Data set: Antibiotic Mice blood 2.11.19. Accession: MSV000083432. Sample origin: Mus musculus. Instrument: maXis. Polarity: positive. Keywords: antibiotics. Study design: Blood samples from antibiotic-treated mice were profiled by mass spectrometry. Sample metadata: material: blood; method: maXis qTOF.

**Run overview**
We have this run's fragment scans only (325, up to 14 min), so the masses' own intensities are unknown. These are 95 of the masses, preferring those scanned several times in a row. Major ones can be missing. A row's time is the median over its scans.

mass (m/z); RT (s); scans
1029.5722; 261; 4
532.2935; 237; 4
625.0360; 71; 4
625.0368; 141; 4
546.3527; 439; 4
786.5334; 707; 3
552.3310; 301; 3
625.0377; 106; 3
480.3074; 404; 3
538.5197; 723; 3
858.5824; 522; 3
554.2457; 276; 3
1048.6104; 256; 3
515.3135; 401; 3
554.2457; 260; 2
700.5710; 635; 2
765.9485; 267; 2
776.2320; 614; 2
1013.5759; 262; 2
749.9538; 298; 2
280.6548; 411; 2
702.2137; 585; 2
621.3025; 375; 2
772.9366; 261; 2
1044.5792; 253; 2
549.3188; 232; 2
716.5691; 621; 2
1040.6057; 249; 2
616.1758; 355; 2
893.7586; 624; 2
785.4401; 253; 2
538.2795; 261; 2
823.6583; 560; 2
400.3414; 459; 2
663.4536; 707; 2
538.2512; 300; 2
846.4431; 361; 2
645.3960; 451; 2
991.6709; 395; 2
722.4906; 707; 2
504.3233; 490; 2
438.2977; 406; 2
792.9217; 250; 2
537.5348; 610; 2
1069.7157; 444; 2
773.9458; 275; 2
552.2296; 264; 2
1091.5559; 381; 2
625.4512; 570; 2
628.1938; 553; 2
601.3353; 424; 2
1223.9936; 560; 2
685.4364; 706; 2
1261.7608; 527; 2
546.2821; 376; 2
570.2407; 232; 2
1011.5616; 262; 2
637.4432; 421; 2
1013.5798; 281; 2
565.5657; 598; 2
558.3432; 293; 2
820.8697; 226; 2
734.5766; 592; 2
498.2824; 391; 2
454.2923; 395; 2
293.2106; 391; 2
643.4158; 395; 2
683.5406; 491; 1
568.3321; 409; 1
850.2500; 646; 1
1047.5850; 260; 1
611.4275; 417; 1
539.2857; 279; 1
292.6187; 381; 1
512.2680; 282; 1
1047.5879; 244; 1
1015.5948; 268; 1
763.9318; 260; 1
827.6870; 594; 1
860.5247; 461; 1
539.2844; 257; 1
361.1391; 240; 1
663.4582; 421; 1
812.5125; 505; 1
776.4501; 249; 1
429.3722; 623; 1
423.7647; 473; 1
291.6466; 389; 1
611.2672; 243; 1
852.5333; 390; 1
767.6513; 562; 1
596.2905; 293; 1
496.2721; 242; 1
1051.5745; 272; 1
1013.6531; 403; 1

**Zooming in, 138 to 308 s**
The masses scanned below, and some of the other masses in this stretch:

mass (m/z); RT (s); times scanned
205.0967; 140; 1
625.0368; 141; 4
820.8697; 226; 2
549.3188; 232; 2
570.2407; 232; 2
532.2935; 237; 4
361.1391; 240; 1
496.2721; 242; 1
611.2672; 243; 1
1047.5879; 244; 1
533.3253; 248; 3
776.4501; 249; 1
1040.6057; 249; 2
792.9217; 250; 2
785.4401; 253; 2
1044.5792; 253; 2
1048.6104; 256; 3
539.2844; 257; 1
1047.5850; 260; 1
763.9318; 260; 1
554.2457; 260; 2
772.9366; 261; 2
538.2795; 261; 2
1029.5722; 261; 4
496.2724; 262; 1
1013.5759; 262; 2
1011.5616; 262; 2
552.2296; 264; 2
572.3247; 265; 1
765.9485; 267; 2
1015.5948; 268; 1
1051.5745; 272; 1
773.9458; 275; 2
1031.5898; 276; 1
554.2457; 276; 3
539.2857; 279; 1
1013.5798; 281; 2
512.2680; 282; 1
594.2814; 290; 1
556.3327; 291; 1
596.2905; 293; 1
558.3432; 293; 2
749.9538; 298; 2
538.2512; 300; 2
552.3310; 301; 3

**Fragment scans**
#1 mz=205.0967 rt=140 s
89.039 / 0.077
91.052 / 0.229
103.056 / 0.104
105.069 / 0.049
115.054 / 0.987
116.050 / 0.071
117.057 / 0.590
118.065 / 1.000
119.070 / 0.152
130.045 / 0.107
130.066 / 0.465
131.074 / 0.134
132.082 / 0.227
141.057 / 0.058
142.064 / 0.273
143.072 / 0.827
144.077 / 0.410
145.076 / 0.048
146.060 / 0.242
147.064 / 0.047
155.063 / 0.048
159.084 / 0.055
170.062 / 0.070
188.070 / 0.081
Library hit: Tryptophan; C11H12N2O2; [M+H]+; NC(Cc1c[nH]c2ccccc12)C(=O)O. Belongs to Organoheterocyclic compounds / Indoles and derivatives.
Fragment ions: 146.060 C9H8NO+ (loss of C2H5NO); 143.072 C10H9N+•; 130.066 C9H8N+ indolylmethyl (quinolinium); 118.065 C8H8N+ (loss of C3H5NO2); 117.057 C8H7N+•; 115.054 C9H7+ (loss of C2H6N2O2); 105.069 C8H9+; 89.039 C7H5+

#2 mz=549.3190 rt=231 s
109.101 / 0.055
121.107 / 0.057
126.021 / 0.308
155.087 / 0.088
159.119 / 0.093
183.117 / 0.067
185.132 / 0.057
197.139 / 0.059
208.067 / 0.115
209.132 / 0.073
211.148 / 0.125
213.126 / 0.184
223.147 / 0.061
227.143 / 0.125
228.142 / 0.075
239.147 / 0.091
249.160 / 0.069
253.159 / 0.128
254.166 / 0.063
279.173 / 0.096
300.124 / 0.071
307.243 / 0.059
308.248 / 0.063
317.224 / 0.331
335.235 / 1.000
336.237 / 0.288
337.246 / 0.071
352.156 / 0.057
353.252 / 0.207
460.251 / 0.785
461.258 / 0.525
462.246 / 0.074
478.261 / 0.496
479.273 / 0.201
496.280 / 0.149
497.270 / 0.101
Best ion formula, uncertain: C26H49N2O8S+. Estimated probability 0.59. Class: Steroids and steroid derivatives.
Candidates for C26H45NO8S [M+NH4]+, with the chance of each: CC(CCC(=O)NCCS(=O)(=O)O)C1CCC2C3C(O)CC4C(O)C(O)CCC4(C)C3CC(O)C12C (0.34); CC(CCC(=O)NCCS(=O)(=O)O)C1CCC2(O)C3C(O)CC4CC(O)CC(O)C4(C)C3CCC12C (0.04); something else (0.62)
Fragment ions: 478.261 C26H40NO5S+; 460.251 C26H38NO4S+; 337.246 C19H33N2O3+; 317.224 C16H33N2O2S+; 307.243 C23H31+; 300.124 C14H22NO4S+; 253.159 C18H21O+; 249.160 C14H21N2O2+; 239.147 C14H23OS+; 227.143 C16H19O+; 213.126 C15H17O+; 211.148 C16H19+; 185.132 C14H17+; 183.117 C14H15+; 159.119 C9H19S+; 109.101 C8H13+

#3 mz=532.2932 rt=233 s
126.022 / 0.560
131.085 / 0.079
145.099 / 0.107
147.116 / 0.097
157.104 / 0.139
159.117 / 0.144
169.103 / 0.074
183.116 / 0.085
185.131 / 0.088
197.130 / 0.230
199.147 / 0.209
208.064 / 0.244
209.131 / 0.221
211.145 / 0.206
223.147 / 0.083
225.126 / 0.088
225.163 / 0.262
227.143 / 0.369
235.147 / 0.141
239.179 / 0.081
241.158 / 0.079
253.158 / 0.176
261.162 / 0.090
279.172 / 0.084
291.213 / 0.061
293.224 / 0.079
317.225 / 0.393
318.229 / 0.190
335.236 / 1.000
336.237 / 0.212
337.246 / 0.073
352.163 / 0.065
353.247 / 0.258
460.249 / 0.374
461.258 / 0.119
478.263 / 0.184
C26H46NO8S+; most likely C26H45NO8S as [M+H]+. No structure assigned. Estimated probability 0.98. Class: Steroids and steroid derivatives.
Candidates for C26H45NO8S [M+H]+, with the chance of each: CC(CCC(=O)NCCS(=O)(=O)O)C1CCC2(O)C3C(O)CC4CC(O)CC(O)C4(C)C3CCC12C (0.04); CC(CCC(=O)NCCS(=O)(=O)O)C1CCC2C3C(O)C(O)C4CC(O)CCC4(C)C3CC(O)C12C (in silico) (0.03); CC(CCC(=O)NCCS(=O)(=O)O)C1CCC2C3C(O)CC4CC(O)CC(O)C4(C)C3CC(O)C12C (in silico) (0.03); something else (0.90)
Fragment ions: 478.263 C26H40NO5S+ (loss of 3 H2O); 460.249 C26H38NO4S+; 353.247 C24H33O2+; 335.236 C24H31O+; 317.225 C24H29+; 291.213 C19H31S+; 279.172 C20H23O+; 261.162 C20H21+; 253.158 C18H21O+; 241.158 C17H21O+; 239.179 C18H23+; 235.147 C18H19+; 227.143 C16H19O+; 225.163 C17H21+; 225.126 C16H17O+; 223.147 C17H19+; 208.064 C7H14NO4S+; 199.147 C15H19+; 185.131 C14H17+; 183.116 C14H15+; 159.117 C12H15+; 157.104 C9H17S+; 147.116 C11H15+; 131.085 C10H11+; 126.022 C2H8NO3S+

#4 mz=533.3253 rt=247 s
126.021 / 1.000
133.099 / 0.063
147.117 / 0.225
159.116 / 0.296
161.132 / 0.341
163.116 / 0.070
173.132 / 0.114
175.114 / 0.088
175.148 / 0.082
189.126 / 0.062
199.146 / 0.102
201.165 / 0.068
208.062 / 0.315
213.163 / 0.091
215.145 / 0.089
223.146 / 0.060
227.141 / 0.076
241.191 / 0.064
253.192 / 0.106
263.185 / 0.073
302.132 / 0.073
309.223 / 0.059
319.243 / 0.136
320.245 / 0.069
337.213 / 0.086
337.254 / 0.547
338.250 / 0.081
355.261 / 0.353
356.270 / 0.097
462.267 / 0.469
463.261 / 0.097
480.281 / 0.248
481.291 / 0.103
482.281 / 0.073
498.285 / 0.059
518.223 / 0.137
C26H49N2O7S+; most likely C26H45NO7S as [M+NH4]+. No structure assigned. Estimated probability 0.93. Class: Steroids and steroid derivatives.
Candidates for C26H45NO7S [M+NH4]+, with the chance of each: taurohyocholic acid, CC(CCC(=O)NCCS(=O)(=O)O)C1CCC2C3C(O)C(O)C4CC(O)CCC4(C)C3CCC12C (0.27); CC(CCC(=O)NCCS(=O)(=O)O)C1CCC2C3(O)CCC4CC(O)CCC4(C)C3CC(O)C12C (0.05); CC(CCC(=O)NCCS(=O)(=O)O)C1CCC2(O)C3C(O)CC4CC(O)CCC4(C)C3CCC12C (0.04); something else (0.64)
Fragment ions: 498.285 C26H44NO6S+ (loss of H2O + NH3); 481.291 C22H45N2O7S+ (loss of C4H4); 463.261 C25H39N2O4S+; 462.267 C26H40NO4S+; 355.261 C24H35O2+; 338.250 C20H36NOS+; 337.254 C21H37OS+; 337.213 C18H29N2O4+; 319.243 C21H35S+; 309.223 C19H33OS+; 263.185 C13H27O5+; 241.191 C13H25N2O2+; 223.146 C9H23N2O2S+; 213.163 C16H21+; 208.062 C13H8N2O+•; 189.126 C13H17O+; 175.148 C13H19+; 175.114 C9H19OS+; 173.132 C13H17+; 161.132 C12H17+; 159.116 C12H15+; 147.117 C11H15+; 126.021 C2H8NO3S+

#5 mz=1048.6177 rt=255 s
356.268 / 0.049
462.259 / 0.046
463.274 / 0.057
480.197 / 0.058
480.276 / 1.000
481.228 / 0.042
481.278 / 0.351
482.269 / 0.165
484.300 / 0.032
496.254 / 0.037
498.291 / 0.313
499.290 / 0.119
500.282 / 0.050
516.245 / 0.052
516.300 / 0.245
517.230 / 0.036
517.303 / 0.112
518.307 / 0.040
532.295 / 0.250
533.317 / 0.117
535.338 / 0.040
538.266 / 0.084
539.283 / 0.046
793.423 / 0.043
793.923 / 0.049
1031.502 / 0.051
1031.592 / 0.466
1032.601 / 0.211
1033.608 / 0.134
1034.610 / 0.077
[2M+NH4]+ of C26H45NO7S; a weak lead is taurohyocholic acid, CC(CCC(=O)NCCS(=O)(=O)O)C1CCC2C3C(O)C(O)C4CC(O)CCC4(C)C3CCC12C or something close to it. This ion alone may not settle the call. Estimated probability 0.64.
Fragment ions: 1032.601 C52H92N2O14S2+•; 1031.592 C52H91N2O14S2+ (loss of NH3); 793.423 C39H69O12S2+; 356.268 C22H34N3O+

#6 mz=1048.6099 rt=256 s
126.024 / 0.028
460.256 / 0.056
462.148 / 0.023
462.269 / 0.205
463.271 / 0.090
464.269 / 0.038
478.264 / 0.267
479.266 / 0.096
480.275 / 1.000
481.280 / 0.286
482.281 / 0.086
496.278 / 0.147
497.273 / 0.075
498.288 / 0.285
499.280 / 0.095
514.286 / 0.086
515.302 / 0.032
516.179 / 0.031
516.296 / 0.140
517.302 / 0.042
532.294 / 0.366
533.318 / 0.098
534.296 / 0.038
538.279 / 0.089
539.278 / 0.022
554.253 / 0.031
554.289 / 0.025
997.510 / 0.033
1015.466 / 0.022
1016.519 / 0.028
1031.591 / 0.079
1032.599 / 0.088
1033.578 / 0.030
[2M+NH4]+ of C26H45NO7S; a weak lead is taurohyocholic acid, CC(CCC(=O)NCCS(=O)(=O)O)C1CCC2C3C(O)C(O)C4CC(O)CCC4(C)C3CCC12C or something close to it. This ion alone may not settle the call. Estimated probability 0.62.
Fragment ions: 1031.591 C52H91N2O14S2+ (loss of NH3)

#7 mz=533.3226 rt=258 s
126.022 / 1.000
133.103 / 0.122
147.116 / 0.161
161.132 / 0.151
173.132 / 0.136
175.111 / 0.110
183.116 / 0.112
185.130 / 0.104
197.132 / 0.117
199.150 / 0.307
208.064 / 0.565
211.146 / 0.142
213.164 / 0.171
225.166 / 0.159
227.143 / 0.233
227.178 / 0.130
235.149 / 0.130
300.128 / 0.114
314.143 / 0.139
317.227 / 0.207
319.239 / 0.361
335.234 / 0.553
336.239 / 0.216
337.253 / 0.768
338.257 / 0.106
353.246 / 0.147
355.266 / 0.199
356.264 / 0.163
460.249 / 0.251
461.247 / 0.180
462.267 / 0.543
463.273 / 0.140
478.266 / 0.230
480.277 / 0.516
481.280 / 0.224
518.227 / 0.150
C26H49N2O7S+; most likely C26H45NO7S as [M+NH4]+. No structure assigned. Estimated probability 0.89. Class: Steroids and steroid derivatives. This scan alone may not settle the call.
Candidates for C26H45NO7S [M+NH4]+, with the chance of each: taurohyocholic acid, CC(CCC(=O)NCCS(=O)(=O)O)C1CCC2C3C(O)C(O)C4CC(O)CCC4(C)C3CCC12C (0.24); CC(CCC(=O)NCCS(=O)(=O)O)C1CCC2C3(O)CCC4CC(O)CCC4(C)C3CC(O)C12C (0.05); CC(CCC(=O)NCCS(=O)(=O)O)C1CCC2(O)C3C(O)CC4CC(O)CCC4(C)C3CCC12C (0.04); something else (0.67)
Fragment ions: 480.277 C26H42NO5S+ (loss of 2 H2O + NH3); 462.267 C26H40NO4S+; 460.249 C23H40O7S+•; 355.266 C21H39O2S+; 335.234 C16H35N2O3S+; 319.239 C16H35N2O2S+; 314.143 C15H24NO4S+; 235.149 C18H19+; 227.178 C17H23+; 227.143 C16H19O+; 225.166 C14H25S+; 213.164 C16H21+; 208.064 C7H14NO4S+; 197.132 C15H17+; 183.116 C14H15+; 175.111 C12H15O+; 173.132 C13H17+; 161.132 C12H17+; 147.116 C11H15+; 126.022 C2H8NO3S+

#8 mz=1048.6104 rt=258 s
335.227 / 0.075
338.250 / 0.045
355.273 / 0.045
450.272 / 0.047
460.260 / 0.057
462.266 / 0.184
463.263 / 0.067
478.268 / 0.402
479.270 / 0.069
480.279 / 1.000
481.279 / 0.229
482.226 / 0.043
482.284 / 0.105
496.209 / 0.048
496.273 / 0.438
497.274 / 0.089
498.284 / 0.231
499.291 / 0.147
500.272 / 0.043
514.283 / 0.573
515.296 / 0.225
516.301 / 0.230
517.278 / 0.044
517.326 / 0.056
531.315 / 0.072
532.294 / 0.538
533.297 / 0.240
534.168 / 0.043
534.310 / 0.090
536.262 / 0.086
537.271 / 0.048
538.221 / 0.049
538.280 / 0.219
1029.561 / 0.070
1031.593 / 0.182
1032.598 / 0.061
[2M+NH4]+ of C26H45NO7S; a weak lead is taurohyocholic acid, CC(CCC(=O)NCCS(=O)(=O)O)C1CCC2C3C(O)C(O)C4CC(O)CCC4(C)C3CCC12C or something close to it. This ion alone may not settle the call. Estimated probability 0.61.
Fragment ions: 1031.593 C52H91N2O14S2+ (loss of NH3); 478.268 C28H36N3O4+; 355.273 C23H35N2O+; 338.250 C20H36NOS+

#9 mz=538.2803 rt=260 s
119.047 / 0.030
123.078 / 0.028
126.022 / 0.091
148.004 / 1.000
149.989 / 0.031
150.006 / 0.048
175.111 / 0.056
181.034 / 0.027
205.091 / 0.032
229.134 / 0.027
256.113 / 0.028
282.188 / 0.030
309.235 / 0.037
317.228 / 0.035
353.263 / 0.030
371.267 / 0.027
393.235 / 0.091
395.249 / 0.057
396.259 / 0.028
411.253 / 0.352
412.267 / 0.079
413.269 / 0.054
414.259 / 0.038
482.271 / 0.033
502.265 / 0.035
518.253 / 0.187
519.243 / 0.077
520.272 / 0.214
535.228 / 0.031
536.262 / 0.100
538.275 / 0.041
C26H45NNaO7S+; most likely C26H45NO7S as [M+Na]+. No structure assigned. Estimated probability 0.91. Class: Steroids and steroid derivatives.
Candidates for C26H45NO7S [M+Na]+, with the chance of each: taurohyocholic acid, CC(CCC(=O)NCCS(=O)(=O)O)C1CCC2C3C(O)C(O)C4CC(O)CCC4(C)C3CCC12C (0.16); Taurocholic acid, CC(CCC(=O)NCCS(=O)(=O)O)C1CCC2C3C(O)CC4CC(O)CCC4(C)C3CC(O)C12C (0.12); CC(CCC(=O)NCCS(=O)(=O)O)C1CCC2C3CC(O)C4CC(O)CCC4(C)C3CC(O)C12C (0.04); CC(CCC(=O)NCCS(=O)(=O)O)C1CCC2C3C(O)CC4CC(O)CCC4(C)C3C(O)CC12C (0.03); something else (0.65)
Fragment ions: 538.275 precursor; 413.269 C21H42NaO4S+; 411.253 C21H40NaO4S+; 175.111 C12H15O+; 148.004 C2H7NNaO3S+; 126.022 C2H8NO3S+

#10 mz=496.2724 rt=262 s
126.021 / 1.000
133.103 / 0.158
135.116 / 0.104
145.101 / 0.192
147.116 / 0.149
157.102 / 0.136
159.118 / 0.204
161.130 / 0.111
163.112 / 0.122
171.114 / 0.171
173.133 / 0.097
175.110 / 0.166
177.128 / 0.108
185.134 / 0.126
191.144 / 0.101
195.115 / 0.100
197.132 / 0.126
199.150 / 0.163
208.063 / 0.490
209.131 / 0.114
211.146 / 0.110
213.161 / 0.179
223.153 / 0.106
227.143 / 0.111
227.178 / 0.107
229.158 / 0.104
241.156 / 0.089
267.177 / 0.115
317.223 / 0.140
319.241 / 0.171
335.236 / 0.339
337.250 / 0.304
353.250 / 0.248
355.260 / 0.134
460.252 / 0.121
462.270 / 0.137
Mass differences fit 2 H2O to 460.252. Fragments with one fitting formula: 147.116 C11H15+, 145.101 C11H13+, 135.116 C10H15+. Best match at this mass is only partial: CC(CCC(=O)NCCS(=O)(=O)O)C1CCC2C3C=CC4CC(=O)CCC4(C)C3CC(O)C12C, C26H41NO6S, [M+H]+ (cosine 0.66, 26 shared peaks).

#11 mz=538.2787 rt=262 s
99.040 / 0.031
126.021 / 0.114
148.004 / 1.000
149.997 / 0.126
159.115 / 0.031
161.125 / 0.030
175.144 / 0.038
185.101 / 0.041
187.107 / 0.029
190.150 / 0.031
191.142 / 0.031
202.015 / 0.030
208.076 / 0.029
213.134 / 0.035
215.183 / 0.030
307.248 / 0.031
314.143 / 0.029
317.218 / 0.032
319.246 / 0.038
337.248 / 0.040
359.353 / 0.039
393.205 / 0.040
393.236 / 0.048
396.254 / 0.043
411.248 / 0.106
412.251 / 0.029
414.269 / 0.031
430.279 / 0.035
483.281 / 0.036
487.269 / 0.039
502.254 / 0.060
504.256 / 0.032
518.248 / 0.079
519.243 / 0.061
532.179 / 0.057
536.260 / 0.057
The ion is C26H45NNaO7S+. Estimated probability 0.94. Class: Steroids and steroid derivatives.
Fragment ions: 393.205 C20H34NaO4S+; 337.248 C22H34NaO+; 148.004 C2H7NNaO3S+; 126.021 C2H8NO3S+

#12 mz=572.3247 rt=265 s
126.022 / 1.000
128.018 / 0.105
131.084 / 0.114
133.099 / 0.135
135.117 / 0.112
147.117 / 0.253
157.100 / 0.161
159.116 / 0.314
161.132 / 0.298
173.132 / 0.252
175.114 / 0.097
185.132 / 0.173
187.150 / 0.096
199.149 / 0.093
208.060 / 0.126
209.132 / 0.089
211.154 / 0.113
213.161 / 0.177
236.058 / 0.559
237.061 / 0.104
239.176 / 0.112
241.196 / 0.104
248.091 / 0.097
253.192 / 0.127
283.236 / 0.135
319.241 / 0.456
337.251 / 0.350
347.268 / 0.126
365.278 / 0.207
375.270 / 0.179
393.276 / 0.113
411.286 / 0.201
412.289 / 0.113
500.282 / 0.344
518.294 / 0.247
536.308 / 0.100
C29H50NO8S+; most likely C29H49NO8S as [M+H]+. No structure assigned. Estimated probability 0.71. Class: Steroids and steroid derivatives.
Fragment ions: 518.294 C29H44NO5S+ (loss of 3 H2O); 500.282 C29H42NO4S+; 393.276 C27H37O2+; 375.270 C24H39OS+; 248.091 C13H14NO4+; 236.058 C8H14NO5S+; 209.132 C16H17+; 208.060 C10H10NO4+; 199.149 C15H19+; 185.132 C14H17+; 175.114 C9H19OS+; 173.132 C13H17+; 161.132 C12H17+; 159.116 C12H15+; 157.100 C12H13+; 147.117 C11H15+; 135.117 C10H15+; 128.018 CH6NO6+; 126.022 C2H8NO3S+

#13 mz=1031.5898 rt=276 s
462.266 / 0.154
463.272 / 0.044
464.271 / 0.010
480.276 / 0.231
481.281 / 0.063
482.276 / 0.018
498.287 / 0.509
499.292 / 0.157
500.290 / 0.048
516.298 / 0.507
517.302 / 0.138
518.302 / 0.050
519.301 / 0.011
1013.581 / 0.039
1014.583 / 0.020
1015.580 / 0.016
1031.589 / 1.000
The ion is C52H91N2O14S2+. Estimated probability 1.00. Class: Steroids and steroid derivatives.
Fragment ions: 1031.589 precursor; 1013.581 C52H89N2O13S2+ (loss of H2O); 462.266 C26H40NO4S+

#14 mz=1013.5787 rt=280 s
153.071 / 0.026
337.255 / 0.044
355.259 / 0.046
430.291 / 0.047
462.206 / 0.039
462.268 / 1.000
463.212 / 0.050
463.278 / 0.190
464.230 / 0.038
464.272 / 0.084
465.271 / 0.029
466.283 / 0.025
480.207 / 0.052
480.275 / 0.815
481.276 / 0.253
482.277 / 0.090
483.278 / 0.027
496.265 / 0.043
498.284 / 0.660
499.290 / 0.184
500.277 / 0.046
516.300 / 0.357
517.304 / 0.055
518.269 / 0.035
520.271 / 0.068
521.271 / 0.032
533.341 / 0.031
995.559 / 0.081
Best ion formula, uncertain: C52H89N2O13S2+. This ion alone may not settle the call. Estimated probability 0.89.
Fragment ions: 500.277 C32H38NO4+; 496.265 C33H38NOS+; 355.259 C19H35N2O4+; 337.255 C21H37OS+

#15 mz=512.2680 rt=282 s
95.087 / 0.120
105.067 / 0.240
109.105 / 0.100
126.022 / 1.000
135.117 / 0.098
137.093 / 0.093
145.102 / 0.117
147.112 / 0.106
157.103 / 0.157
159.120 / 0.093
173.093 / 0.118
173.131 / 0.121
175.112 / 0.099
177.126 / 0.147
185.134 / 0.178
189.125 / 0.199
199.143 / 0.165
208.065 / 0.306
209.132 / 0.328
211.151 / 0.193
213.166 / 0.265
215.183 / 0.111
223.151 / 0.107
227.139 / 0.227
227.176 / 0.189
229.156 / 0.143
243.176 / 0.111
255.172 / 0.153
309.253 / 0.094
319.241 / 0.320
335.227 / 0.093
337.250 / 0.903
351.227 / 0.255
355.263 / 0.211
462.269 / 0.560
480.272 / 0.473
Fragments with one fitting formula: 173.131 C13H17+, 147.112 C6H15N2O2+, 145.102 C11H13+, 135.117 C10H15+.

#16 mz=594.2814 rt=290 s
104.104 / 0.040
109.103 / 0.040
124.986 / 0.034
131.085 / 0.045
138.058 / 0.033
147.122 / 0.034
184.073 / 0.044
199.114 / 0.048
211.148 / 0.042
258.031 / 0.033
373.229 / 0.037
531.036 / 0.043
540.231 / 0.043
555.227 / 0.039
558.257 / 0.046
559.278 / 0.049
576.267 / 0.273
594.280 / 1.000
Formula only (level 4): C31H37F2N7OS, [M+H]+.
Fragment ions: 594.280 precursor; 576.267 C31H36F2N7S+ (loss of H2O); 558.257 C31H35FN6OS+•; 540.231 C27H32F2N7OS+ (loss of C4H6); 373.229 C22H33N2OS+

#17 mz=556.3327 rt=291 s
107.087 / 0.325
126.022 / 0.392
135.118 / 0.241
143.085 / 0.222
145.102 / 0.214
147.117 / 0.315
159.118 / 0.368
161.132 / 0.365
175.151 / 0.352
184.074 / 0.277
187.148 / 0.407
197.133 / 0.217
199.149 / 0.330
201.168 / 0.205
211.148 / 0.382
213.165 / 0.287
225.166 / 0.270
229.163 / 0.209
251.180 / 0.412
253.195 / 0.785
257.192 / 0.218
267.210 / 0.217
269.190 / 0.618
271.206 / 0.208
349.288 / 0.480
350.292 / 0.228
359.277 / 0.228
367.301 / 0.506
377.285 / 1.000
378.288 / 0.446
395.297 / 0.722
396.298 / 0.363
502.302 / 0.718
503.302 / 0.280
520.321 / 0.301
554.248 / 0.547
The ion is C29H50NO7S+. Estimated probability 1.00. Class: Steroids and steroid derivatives.
Fragment ions: 503.302 C26H47O7S+ (loss of C3H3N); 395.297 C24H43O2S+; 377.285 C24H41OS+; 349.288 C26H37+; 271.206 C19H27O+; 269.190 C19H25O+; 267.210 C20H27+; 257.192 C15H29OS+; 253.195 C19H25+; 229.163 C13H25OS+; 225.166 C14H25S+; 211.148 C16H19+; 199.149 C15H19+; 197.133 C15H17+; 187.148 C14H19+; 175.151 C10H23S+; 161.132 C12H17+; 147.117 C11H15+; 143.085 C11H11+; 126.022 C2H8NO3S+

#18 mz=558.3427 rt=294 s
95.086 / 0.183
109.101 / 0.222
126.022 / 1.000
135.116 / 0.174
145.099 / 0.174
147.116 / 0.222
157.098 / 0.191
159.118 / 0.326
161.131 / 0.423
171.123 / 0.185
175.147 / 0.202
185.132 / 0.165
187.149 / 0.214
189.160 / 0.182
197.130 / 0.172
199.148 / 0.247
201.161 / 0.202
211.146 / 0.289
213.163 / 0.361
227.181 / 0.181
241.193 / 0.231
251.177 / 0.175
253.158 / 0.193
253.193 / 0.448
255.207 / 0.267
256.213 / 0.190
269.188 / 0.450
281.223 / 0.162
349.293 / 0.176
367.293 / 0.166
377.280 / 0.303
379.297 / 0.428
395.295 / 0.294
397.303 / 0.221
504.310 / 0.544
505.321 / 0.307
C29H52NO7S+; most likely C29H51NO7S as [M+H]+. No structure assigned. Estimated probability 0.86. Class: Steroids and steroid derivatives.
Candidates for C29H51NO7S [M+H]+, with the chance of each: CC(CCCC(C)C1CCC2C3C(O)CC4CC(O)CC(O)C4(C)C3CCC12C)C(=O)NCCS(=O)(=O)O (0.08); CC(CCCC(C)C1CCC2C3C(O)CC4CC(O)CCC4(C)C3CC(O)C12C)C(=O)NCCS(=O)(=O)O (0.04); something else (0.88)
Fragment ions: 505.321 C29H47NO4S+•; 395.295 C27H39O2+; 379.297 C27H39O+; 269.188 C19H25O+; 253.158 C18H21O+; 227.181 C14H27S+; 213.163 C16H21+; 199.148 C15H19+; 185.132 C14H17+; 175.147 C13H19+; 147.116 C11H15+; 135.116 C10H15+; 126.022 C2H8NO3S+; 109.101 C8H13+; 95.086 C7H11+

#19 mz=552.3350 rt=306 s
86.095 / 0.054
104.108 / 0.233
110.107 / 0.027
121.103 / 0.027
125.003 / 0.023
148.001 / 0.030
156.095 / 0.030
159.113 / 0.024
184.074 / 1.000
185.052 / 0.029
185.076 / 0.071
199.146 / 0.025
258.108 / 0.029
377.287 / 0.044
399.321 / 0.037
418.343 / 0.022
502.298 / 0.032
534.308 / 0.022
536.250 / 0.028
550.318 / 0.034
Fragments with one fitting formula: 104.108 C5H14NO+, 86.095 C5H12N+. Commonly read as 104.108 (choline), though other structures fit.

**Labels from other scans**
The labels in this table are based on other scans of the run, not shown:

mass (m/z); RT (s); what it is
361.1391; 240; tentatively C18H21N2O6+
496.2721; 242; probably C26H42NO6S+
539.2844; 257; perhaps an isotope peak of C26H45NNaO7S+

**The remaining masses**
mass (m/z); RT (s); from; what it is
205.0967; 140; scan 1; putatively Tryptophan, C11H12N2O2 [M+H]+
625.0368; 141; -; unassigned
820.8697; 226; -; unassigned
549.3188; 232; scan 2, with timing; probably [M+NH4]+ of the molecule that gives 532.2935 (C26H45NO8S)
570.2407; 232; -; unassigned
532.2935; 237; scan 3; probably C26H45NO8S [M+H]+
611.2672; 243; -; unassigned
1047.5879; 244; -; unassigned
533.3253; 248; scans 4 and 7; probably C26H45NO7S [M+NH4]+
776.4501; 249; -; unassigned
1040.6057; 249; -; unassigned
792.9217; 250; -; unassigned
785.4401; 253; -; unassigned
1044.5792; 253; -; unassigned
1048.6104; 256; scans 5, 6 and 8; tentatively taurohyocholic acid or an isomer, C26H45NO7S [2M+NH4]+
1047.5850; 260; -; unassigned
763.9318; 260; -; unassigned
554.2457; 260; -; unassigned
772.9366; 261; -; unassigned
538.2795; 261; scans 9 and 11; probably C26H45NO7S [M+Na]+
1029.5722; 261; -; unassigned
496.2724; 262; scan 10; unassigned
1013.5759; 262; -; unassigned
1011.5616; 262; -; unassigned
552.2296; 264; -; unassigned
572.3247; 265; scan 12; probably C29H49NO8S [M+H]+
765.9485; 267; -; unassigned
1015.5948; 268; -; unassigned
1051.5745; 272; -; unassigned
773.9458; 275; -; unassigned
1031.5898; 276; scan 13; C52H91N2O14S2+
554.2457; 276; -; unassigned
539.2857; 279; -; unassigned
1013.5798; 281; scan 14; tentatively C52H89N2O13S2+
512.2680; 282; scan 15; unassigned
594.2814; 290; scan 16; probably C31H37F2N7OS [M+H]+
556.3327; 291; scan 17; C29H50NO7S+
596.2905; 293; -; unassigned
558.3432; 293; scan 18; probably C29H51NO7S [M+H]+
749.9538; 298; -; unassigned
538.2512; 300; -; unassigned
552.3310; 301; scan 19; unassigned

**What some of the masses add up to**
- At 237 s, 2 masses probably come from one molecule, C26H45NO8S: 532.2935 [M+H]+ and 549.3188 [M+NH4]+.